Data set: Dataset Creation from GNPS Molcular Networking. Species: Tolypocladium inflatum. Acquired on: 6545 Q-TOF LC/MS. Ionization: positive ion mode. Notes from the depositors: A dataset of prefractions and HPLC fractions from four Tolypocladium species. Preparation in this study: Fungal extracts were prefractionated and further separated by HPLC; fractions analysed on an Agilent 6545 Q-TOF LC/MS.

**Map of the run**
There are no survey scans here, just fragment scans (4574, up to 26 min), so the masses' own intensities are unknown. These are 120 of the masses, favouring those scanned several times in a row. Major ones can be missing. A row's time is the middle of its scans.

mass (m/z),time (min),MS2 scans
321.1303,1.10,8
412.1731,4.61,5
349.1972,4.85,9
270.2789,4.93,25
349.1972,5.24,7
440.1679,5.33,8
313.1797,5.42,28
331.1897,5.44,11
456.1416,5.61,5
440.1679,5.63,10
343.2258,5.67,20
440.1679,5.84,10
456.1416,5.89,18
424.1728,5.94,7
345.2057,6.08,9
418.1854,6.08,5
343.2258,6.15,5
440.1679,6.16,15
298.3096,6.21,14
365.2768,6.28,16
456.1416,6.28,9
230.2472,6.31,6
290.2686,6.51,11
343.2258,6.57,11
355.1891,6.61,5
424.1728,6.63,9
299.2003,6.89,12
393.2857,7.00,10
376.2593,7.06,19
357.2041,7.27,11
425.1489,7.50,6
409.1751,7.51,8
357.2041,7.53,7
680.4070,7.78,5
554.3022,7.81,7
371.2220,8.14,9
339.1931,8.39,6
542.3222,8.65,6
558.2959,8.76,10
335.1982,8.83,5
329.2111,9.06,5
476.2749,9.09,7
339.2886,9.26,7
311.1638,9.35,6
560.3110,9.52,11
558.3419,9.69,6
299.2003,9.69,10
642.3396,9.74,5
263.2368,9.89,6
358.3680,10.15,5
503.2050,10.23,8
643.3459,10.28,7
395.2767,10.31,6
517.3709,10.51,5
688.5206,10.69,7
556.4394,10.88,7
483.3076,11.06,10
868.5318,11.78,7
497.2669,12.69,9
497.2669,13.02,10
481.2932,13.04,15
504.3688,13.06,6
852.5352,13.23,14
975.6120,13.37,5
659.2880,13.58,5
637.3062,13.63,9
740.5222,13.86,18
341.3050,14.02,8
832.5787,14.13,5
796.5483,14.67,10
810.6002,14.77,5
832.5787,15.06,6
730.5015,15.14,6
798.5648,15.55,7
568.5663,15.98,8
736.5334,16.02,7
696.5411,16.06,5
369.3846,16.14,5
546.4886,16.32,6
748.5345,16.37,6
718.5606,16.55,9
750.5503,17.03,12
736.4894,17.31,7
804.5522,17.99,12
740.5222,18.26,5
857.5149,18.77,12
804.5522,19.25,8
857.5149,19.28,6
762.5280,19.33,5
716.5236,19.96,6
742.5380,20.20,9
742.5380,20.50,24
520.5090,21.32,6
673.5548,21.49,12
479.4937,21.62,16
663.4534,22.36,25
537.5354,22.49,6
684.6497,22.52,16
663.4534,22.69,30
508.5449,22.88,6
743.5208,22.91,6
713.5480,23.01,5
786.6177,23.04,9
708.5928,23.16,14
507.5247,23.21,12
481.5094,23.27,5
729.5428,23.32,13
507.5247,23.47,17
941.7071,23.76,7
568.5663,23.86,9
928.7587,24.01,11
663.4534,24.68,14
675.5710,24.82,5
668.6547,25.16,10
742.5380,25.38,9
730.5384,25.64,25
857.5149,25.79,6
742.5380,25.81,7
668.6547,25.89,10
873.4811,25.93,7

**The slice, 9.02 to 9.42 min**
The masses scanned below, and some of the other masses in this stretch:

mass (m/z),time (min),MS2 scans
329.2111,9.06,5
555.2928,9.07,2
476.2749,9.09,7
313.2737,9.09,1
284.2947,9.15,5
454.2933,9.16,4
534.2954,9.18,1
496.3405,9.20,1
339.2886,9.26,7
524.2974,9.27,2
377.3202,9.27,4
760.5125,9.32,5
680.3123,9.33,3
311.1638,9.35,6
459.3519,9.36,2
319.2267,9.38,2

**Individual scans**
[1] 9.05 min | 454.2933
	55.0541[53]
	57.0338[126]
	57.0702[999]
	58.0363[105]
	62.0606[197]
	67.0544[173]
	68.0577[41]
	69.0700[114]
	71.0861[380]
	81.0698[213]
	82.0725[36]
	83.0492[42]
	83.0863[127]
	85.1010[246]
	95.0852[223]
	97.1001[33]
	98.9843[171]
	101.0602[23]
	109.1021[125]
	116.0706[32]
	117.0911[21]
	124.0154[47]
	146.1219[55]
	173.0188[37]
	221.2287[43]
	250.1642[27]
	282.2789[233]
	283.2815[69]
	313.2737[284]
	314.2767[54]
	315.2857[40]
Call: Ion C21H45NO7P+, likely [M+H]+ of C21H44NO7P; structure open. Class: Glycerophospholipids.
Peak formulas, by exact mass: 55.0541 = C4H7+; 57.0338 = C3H5O+; 57.0702 = C4H9+; 62.0606 = C2H8NO+; 67.0544 = C5H7+; 69.0700 = C5H9+; 71.0861 = C5H11+; 81.0698 = C6H9+; 83.0492 = C5H7O+; 83.0863 = C6H11+; 85.1010 = C6H13+; 95.0852 = C7H11+; 98.9843 = H4O4P+; 109.1021 = C8H13+; 124.0154 = C2H7NO3P+; 282.2789 = C18H36NO+; 313.2737 = C19H37O3+

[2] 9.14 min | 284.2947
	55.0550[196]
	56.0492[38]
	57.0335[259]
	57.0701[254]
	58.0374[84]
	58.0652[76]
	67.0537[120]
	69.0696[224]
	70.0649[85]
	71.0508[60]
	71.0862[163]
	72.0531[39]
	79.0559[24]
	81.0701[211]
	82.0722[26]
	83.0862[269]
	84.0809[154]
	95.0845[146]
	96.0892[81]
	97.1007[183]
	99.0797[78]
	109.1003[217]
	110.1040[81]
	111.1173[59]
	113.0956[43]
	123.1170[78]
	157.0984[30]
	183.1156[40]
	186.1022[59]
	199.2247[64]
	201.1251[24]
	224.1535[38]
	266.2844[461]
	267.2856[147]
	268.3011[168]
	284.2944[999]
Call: Ion C18H38NO+, likely [M+H]+ of C18H37NO; structure open.
Peak formulas, by exact mass: 55.0550 = C4H7+; 56.0492 = C3H6N+; 57.0335 = C3H5O+; 57.0701 = C4H9+; 58.0652 = C3H8N+; 67.0537 = C5H7+; 69.0696 = C5H9+; 70.0649 = C4H8N+; 71.0862 = C5H11+; 81.0701 = C6H9+; 83.0862 = C6H11+; 84.0809 = C5H10N+; 97.1007 = C7H13+; 99.0797 = C6H11O+; 109.1003 = C8H13+; 111.1173 = C8H15+; 113.0956 = C7H13O+; 123.1170 = C9H15+; 266.2844 = C18H36N+ (loss of H2O); 284.2944 = C18H38NO+ (precursor)

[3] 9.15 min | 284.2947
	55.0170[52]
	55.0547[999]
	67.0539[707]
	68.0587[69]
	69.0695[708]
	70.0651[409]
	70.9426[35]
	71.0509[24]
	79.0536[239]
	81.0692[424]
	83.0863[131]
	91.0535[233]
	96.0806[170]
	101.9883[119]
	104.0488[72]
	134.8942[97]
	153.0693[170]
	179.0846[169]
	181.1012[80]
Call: Ion C18H38NO+, likely [M+H]+ of C18H37NO; structure open.
Peak formulas, by exact mass: 55.0170 = C3H3O+; 55.0547 = C4H7+; 67.0539 = C5H7+; 69.0695 = C5H9+; 70.0651 = C4H8N+; 79.0536 = C6H7+; 81.0692 = C6H9+; 83.0863 = C6H11+; 96.0806 = C6H10N+
Ranked candidates for C18H37NO [M+H]+: 11% 1-aminooctadec-9-en-2-ol, CCCCCCCCC=CCCCCCCC(O)CN; 4% 2-aminooctadec-3-en-1-ol, CCCCCCCCCCCCCCC=CC(N)CO; 85% other

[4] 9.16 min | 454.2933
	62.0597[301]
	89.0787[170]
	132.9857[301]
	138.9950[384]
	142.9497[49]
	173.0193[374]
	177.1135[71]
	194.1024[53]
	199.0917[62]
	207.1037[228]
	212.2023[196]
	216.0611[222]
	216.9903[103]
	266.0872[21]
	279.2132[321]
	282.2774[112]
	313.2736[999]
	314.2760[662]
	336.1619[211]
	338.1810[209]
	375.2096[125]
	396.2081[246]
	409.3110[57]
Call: [M+H]+ of LPE 16:0, C21H44NO7P (rule-based lipid annotation).
Peak formulas, by exact mass: 62.0597 = C2H8NO+; 313.2736 = C19H37O3+

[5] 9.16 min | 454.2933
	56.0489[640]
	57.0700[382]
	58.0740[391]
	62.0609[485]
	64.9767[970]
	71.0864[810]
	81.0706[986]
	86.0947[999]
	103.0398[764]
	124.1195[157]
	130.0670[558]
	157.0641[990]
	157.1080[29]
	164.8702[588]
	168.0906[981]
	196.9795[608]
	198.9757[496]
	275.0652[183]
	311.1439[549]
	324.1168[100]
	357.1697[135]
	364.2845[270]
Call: Ion formula probably C21H45NO7P+. Class: Glycerophospholipids. A better scan would help confirm this.
Peak formulas, by exact mass: 56.0489 = C3H6N+; 57.0700 = C4H9+; 62.0609 = C2H8NO+; 71.0864 = C5H11+; 81.0706 = C6H9+; 103.0398 = C4H7O3+; 157.0641 = C11H9O+

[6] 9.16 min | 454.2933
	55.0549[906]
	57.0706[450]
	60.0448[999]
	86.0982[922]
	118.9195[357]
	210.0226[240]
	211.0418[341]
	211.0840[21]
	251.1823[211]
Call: A weak lead: LPE 16:0, C21H44NO7P, [M+H]+. A better scan would help confirm this.
Peak formulas, by exact mass: 55.0549 = C4H7+; 57.0706 = C4H9+; 60.0448 = C2H6NO+

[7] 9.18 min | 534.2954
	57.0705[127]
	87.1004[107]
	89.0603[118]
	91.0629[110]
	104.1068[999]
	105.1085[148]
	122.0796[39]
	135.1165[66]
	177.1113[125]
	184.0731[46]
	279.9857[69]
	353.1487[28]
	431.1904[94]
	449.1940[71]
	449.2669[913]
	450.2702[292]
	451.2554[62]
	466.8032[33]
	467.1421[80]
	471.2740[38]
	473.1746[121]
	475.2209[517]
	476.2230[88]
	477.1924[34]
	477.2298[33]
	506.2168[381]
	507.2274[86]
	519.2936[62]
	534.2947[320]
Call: Ion formula probably C24H50KNO7P+. A better scan would help confirm this.

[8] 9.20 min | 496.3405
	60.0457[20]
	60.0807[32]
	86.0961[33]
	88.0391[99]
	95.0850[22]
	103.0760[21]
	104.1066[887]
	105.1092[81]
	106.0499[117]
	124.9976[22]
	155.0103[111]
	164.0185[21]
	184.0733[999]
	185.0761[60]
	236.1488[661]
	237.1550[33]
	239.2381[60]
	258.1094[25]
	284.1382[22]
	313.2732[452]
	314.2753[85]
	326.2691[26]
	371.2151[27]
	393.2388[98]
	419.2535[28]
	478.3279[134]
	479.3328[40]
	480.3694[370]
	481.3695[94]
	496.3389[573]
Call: Fragments are those of a lysophosphatidylcholine. Mass fits LPC 16:0, C24H50NO7P, as [M+H]+.
Peak formulas, by exact mass: 88.0391 = C3H6NO2+; 104.1066 = C5H14NO+; 106.0499 = C3H8NO3+; 155.0103 = C3H8O5P+; 184.0733 = C5H15NO4P+; 313.2732 = C19H37O3+; 496.3389 = C24H51NO7P+ (precursor)

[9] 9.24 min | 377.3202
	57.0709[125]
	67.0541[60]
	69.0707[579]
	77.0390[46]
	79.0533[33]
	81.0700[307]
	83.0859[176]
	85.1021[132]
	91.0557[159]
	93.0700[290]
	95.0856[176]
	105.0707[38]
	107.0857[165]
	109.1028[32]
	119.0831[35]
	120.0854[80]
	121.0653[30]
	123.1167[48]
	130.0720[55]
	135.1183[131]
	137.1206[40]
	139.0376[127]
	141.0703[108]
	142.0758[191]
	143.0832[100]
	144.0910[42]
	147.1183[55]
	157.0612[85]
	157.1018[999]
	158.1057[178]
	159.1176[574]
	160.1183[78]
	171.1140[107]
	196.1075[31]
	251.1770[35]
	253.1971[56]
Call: Ion formula probably C28H41+. This spectrum alone may not be enough to confirm it.
Peak formulas, by exact mass: 57.0709 = C4H9+; 67.0541 = C5H7+; 69.0707 = C5H9+; 77.0390 = C6H5+; 81.0700 = C6H9+; 83.0859 = C6H11+; 85.1021 = C6H13+; 93.0700 = C7H9+; 95.0856 = C7H11+; 107.0857 = C8H11+; 123.1167 = C9H15+; 141.0703 = C11H9+; 157.1018 = C12H13+; 159.1176 = C12H15+
Ranked candidates: 9% Cc1c2c(cc3c1CCC1(C)C3CCC1C(C)C=CC(C)C(C)C)CCC=C2 as [M+H]+; 3% Cc1c2c(cc3c1CCC1(C)C3CCC1C(C)C=CC(C)C(C)C)CC(O)CC2 as [M+H-H2O]+; 3% Cc1c2c(cc3c1CCC1(C)C(C(C)CCC(C)C(C)C)CC(O)C31O)CCCC2 as [M+H-2H2O]+; 85% other

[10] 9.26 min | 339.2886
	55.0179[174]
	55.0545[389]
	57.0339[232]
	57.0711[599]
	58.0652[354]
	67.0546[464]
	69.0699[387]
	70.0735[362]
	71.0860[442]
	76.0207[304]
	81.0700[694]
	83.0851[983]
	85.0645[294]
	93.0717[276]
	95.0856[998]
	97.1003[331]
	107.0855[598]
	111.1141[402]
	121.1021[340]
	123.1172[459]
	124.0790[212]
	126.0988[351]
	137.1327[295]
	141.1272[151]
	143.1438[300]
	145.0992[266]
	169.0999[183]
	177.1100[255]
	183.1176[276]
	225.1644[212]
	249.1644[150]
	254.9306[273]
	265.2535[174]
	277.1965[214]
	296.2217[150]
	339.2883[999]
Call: Ion formula probably C21H39O3+. A better scan would help confirm this.
Peak formulas, by exact mass: 55.0179 = C3H3O+; 55.0545 = C4H7+; 57.0339 = C3H5O+; 67.0546 = C5H7+; 69.0699 = C5H9+; 71.0860 = C5H11+; 81.0700 = C6H9+; 83.0851 = C6H11+; 85.0645 = C5H9O+; 95.0856 = C7H11+; 97.1003 = C7H13+; 107.0855 = C8H11+; 121.1021 = C9H13+; 123.1172 = C9H15+; 137.1327 = C10H17+; 141.1272 = C9H17O+; 143.1438 = C9H19O+; 265.2535 = C18H33O+ (loss of C3H6O2); 339.2883 = C21H39O3+ (precursor)
Ranked candidates for C21H38O3 [M+H]+: 35% Glycidyl oleate, CCCCCCCCC=CCCCCCCCC(=O)OCC1CO1; 65% other

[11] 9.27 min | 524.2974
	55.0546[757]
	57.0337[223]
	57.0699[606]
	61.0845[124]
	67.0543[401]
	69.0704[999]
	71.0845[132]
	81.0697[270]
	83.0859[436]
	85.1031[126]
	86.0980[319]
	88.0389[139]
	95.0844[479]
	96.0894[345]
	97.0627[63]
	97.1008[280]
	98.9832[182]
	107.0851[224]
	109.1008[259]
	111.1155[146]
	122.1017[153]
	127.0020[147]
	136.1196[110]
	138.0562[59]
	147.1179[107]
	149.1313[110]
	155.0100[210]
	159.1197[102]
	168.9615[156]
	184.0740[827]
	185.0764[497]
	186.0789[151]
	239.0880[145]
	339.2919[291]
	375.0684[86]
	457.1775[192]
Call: Low-mass fragments fit 109.1008 C8H13+, 97.1008 C7H13+, 88.0389 C3H6NO2+, 83.0859 C6H11+, 81.0697 C6H9+, 67.0543 C5H7+, 57.0699 C4H9+, 57.0337 C3H5O+, 55.0546 C4H7+.

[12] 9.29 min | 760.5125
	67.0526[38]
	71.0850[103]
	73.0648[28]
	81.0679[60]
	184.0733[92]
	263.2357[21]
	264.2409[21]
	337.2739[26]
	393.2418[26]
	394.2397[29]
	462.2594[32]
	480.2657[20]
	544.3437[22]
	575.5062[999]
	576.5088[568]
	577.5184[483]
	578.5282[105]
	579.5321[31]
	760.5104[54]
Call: Level 3: PS 34:2 | C40H74NO10P | [M+H]+. Sum composition; the individual chains are not resolved.
Peak formulas, by exact mass: 71.0850 = C5H11+; 577.5184 = C37H69O4+; 760.5104 = C40H75NO10P+ (precursor)

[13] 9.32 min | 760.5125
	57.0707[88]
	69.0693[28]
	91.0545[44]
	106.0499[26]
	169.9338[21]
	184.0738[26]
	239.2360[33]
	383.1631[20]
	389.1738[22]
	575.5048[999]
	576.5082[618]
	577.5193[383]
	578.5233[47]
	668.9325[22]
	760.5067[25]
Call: [M+H]+ of PS 34:2, C40H74NO10P (rule-based lipid annotation).
Peak formulas, by exact mass: 57.0707 = C4H9+; 91.0545 = C7H7+; 575.5048 = C37H67O4+; 577.5193 = C37H69O4+; 760.5067 = C40H75NO10P+ (precursor)

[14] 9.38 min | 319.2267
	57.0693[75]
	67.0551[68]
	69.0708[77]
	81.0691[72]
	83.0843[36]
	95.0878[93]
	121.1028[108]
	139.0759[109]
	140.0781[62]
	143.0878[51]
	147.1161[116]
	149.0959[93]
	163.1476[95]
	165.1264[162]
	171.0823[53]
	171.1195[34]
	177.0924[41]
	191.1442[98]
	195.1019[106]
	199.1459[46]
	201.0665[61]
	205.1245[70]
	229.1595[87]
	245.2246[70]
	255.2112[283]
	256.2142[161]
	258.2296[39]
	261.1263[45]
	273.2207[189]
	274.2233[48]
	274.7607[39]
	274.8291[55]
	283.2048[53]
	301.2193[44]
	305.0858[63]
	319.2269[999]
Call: Ion formula C20H31O3+; adduct and structure open.

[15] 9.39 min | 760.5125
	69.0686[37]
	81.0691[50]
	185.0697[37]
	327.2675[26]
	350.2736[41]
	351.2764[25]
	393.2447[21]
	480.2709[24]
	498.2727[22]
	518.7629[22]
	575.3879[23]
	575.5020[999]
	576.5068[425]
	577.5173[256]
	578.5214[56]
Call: [M+H]+ of PS 34:2, C40H74NO10P (rule-based lipid annotation).
Peak formulas, by exact mass: 81.0691 = C6H9+; 575.5020 = C37H67O4+

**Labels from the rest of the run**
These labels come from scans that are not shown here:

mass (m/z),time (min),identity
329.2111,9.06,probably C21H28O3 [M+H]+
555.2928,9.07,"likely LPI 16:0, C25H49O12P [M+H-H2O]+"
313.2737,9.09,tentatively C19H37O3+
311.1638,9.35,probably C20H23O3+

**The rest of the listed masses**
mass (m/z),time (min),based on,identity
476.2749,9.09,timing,probably [M+Na]+ of the molecule that gives 454.2933 (LPE 16:0)
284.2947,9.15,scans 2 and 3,probably C18H37NO [M+H]+
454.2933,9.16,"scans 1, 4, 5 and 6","LPE 16:0, C21H44NO7P [M+H]+"
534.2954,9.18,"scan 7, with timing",probably [M+K]+ of the molecule that gives 496.3405 (LPC 16:0)
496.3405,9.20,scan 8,"LPC 16:0, C24H50NO7P [M+H]+"
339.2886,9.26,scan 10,tentatively C21H39O3+
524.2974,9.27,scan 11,unassigned
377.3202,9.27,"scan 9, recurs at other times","tentatively C28H41+ (perhaps background, or a peak's tail)"
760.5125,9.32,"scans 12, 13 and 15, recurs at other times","PS 34:2, C40H74NO10P [M+H]+ (perhaps background, or a peak's tail)"
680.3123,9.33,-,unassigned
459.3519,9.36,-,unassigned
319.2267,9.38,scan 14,probably C20H31O3+

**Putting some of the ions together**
- At 9.16 min, 2 masses probably come from one molecule, LPE 16:0 (C21H44NO7P): 454.2933 [M+H]+ and 476.2749 [M+Na]+.
- At 9.20 min, 2 masses probably come from one molecule, LPC 16:0 (C24H50NO7P): 496.3405 [M+H]+ and 534.2954 [M+K]+.